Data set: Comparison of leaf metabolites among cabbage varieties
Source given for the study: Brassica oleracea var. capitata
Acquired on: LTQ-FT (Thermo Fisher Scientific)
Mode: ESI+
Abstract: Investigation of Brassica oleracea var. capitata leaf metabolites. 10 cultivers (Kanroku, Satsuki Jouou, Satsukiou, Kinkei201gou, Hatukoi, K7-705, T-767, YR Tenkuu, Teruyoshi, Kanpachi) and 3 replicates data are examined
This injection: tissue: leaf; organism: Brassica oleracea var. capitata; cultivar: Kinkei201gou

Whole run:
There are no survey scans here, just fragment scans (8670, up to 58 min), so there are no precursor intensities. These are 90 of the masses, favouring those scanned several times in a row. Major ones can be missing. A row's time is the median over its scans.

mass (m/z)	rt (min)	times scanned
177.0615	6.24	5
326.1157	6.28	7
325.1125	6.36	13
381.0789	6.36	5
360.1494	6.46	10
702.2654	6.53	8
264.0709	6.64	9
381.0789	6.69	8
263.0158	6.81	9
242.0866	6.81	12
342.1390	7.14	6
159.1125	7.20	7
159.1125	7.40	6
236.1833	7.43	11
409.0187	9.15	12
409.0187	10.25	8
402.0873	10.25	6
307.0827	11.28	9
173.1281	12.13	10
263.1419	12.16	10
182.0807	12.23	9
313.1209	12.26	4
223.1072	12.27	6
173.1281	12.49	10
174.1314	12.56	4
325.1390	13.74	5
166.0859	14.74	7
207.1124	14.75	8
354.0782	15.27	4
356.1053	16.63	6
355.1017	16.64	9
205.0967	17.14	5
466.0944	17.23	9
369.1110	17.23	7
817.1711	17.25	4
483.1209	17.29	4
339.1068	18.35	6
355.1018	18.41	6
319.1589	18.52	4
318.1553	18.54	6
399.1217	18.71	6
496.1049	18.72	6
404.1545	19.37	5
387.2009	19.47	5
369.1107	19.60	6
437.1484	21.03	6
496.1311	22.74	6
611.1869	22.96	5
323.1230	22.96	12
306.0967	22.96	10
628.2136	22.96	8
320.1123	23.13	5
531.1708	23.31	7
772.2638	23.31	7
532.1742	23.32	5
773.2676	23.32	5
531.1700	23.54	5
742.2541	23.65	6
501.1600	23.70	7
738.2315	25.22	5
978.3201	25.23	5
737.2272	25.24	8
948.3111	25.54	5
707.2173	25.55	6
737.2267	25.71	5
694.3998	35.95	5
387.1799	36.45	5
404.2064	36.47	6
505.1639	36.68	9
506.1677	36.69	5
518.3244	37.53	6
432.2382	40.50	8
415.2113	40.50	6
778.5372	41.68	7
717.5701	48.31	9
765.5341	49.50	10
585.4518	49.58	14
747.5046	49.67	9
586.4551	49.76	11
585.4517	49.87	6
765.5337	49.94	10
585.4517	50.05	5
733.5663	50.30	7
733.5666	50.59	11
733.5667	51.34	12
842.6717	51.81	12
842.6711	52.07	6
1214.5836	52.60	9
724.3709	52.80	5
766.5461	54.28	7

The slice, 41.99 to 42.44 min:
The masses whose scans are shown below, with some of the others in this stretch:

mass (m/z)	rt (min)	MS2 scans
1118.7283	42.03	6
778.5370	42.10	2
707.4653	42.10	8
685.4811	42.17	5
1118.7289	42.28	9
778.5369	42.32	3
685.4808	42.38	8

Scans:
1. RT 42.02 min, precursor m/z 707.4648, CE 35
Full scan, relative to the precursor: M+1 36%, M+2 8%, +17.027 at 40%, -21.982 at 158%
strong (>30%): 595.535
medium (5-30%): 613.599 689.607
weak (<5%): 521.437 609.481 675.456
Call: Tentative composition C38H69NaO8P+. This ion alone may not settle the call. Some main peaks are unassigned, so the spectrum may be mixed.

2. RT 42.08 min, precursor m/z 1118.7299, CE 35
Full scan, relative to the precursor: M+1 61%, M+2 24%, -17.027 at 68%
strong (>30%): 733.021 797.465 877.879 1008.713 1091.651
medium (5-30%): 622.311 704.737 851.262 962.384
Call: Tentative composition C60H96N9O11+. This ion alone may not settle the call. Some main peaks are unassigned, so the spectrum may be mixed.

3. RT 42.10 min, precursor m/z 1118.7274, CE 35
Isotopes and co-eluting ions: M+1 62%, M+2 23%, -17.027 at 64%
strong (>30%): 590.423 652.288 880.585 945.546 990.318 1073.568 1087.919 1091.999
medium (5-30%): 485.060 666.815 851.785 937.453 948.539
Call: Tentative composition C60H96N9O11+. This ion alone may not settle the call. Some main peaks are unassigned, so the spectrum may be mixed.

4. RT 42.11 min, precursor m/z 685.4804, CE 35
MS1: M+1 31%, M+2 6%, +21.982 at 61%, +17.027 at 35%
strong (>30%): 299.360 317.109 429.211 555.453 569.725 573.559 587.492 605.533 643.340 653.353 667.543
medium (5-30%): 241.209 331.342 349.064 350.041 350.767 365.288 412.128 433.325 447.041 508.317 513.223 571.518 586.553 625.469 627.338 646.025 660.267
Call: Tentative composition C38H70O8P+. A better scan would help confirm this. Some main peaks are unassigned, so the spectrum may be mixed.

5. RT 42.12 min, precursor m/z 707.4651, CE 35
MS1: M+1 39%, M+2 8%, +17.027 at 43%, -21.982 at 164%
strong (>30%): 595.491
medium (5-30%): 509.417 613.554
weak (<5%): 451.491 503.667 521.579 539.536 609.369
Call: Tentative composition C38H69NaO8P+. This ion alone may not settle the call.

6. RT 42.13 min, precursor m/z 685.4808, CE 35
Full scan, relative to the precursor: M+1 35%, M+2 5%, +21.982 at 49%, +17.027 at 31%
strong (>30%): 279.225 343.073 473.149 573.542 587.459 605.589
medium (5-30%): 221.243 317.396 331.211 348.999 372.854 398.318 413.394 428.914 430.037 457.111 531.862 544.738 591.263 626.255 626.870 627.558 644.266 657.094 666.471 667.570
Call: Tentative composition C38H70O8P+. A better scan would help confirm this. Some main peaks are unassigned, so the spectrum may be mixed.

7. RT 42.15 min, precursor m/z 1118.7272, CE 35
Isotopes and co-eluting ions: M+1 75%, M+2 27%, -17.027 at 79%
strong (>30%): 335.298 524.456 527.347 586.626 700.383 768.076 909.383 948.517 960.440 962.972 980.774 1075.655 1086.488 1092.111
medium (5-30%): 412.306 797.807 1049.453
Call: Tentative composition C60H96N9O11+. This ion alone may not settle the call. Some main peaks are unassigned, so the spectrum may be mixed.

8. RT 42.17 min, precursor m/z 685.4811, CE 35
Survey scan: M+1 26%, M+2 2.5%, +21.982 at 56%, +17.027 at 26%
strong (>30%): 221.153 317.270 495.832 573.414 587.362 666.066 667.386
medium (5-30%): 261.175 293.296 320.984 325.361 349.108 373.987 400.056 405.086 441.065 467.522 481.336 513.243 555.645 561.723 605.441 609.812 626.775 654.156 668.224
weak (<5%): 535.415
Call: Tentative composition C38H70O8P+. A better scan would help confirm this. Some main peaks are unassigned, so the spectrum may be mixed.

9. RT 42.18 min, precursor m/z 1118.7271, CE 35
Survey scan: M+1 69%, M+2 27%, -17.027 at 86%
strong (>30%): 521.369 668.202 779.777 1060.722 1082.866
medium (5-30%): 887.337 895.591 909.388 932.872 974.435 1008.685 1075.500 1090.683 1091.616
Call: Tentative composition C60H96N9O11+. This ion alone may not settle the call. Some main peaks are unassigned, so the spectrum may be mixed.

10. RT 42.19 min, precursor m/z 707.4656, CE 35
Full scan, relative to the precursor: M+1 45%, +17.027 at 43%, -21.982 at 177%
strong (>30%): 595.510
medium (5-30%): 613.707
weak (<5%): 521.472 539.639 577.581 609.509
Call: Tentative composition C38H69NaO8P+. This ion alone may not settle the call. Some main peaks are unassigned, so the spectrum may be mixed.

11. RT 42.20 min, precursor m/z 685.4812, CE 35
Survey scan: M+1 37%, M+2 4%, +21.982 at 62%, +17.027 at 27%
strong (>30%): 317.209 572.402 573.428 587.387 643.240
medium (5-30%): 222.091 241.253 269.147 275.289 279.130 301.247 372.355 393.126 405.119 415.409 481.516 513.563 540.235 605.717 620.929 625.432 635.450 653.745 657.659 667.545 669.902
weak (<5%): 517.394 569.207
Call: Tentative composition C38H70O8P+. A better scan would help confirm this. Estimated probability 0.73.
Peak formulas, by exact mass: 587.387: C35H56O5P+; 573.428: C32H62O6P+; 317.209: C20H29O3+; 241.253: C16H33O+

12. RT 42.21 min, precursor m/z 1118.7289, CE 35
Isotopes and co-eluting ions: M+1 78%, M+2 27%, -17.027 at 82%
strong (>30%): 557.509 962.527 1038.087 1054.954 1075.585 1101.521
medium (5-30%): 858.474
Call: Tentative composition C60H96N9O11+. This ion alone may not settle the call. Some main peaks are unassigned, so the spectrum may be mixed.

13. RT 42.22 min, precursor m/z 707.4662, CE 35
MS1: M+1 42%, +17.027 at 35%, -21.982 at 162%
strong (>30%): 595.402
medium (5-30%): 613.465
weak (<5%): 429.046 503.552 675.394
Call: Tentative composition C38H69NaO8P+. This ion alone may not settle the call.

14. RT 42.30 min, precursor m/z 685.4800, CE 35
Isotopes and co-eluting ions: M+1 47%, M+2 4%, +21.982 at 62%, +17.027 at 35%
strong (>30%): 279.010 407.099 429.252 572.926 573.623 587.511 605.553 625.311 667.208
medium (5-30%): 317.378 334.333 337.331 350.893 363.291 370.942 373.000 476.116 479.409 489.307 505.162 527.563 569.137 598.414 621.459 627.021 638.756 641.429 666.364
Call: Tentative composition C38H70O8P+. A better scan would help confirm this. Some main peaks are unassigned, so the spectrum may be mixed.

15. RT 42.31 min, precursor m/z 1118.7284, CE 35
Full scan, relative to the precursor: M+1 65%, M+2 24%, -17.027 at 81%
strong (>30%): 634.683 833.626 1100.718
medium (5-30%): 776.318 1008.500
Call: Tentative composition C60H96N9O11+. This ion alone may not settle the call. Estimated probability 0.70.
Peak formulas, by exact mass: 1100.718: C60H94N9O10+ (H2O lost)

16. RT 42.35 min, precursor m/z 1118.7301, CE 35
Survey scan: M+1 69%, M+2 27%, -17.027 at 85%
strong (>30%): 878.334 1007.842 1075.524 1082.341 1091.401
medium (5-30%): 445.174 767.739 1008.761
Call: Tentative composition C60H96N9O11+. This ion alone may not settle the call. Some main peaks are unassigned, so the spectrum may be mixed.

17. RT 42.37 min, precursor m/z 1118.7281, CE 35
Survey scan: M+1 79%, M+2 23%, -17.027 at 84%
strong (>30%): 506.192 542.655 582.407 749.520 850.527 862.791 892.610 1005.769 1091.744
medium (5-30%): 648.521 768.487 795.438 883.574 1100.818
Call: Tentative composition C60H96N9O11+. This ion alone may not settle the call. Some main peaks are unassigned, so the spectrum may be mixed.

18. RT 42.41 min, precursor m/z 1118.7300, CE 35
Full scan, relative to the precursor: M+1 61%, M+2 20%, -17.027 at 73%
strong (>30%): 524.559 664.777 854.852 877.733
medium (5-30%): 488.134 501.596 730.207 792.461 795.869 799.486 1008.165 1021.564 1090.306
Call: Tentative composition C60H96N9O11+. This ion alone may not settle the call. Some main peaks are unassigned, so the spectrum may be mixed.

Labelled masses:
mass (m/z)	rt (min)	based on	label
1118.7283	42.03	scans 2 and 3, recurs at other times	tentatively C60H96N9O11+ (the spectrum may be mixed) (perhaps background, or a peak's tail)
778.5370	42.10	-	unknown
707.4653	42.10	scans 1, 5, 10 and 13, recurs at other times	tentatively C38H69NaO8P+ (the spectrum may be mixed) (perhaps background, or a peak's tail)
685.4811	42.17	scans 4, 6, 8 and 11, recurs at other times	tentatively C38H70O8P+ (the spectrum may be mixed) (perhaps background, or a peak's tail)
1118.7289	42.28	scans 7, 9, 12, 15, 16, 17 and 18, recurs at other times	tentatively C60H96N9O11+ (the spectrum may be mixed) (perhaps background, or a peak's tail)
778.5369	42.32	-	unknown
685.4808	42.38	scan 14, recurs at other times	tentatively C38H70O8P+ (the spectrum may be mixed) (perhaps background, or a peak's tail)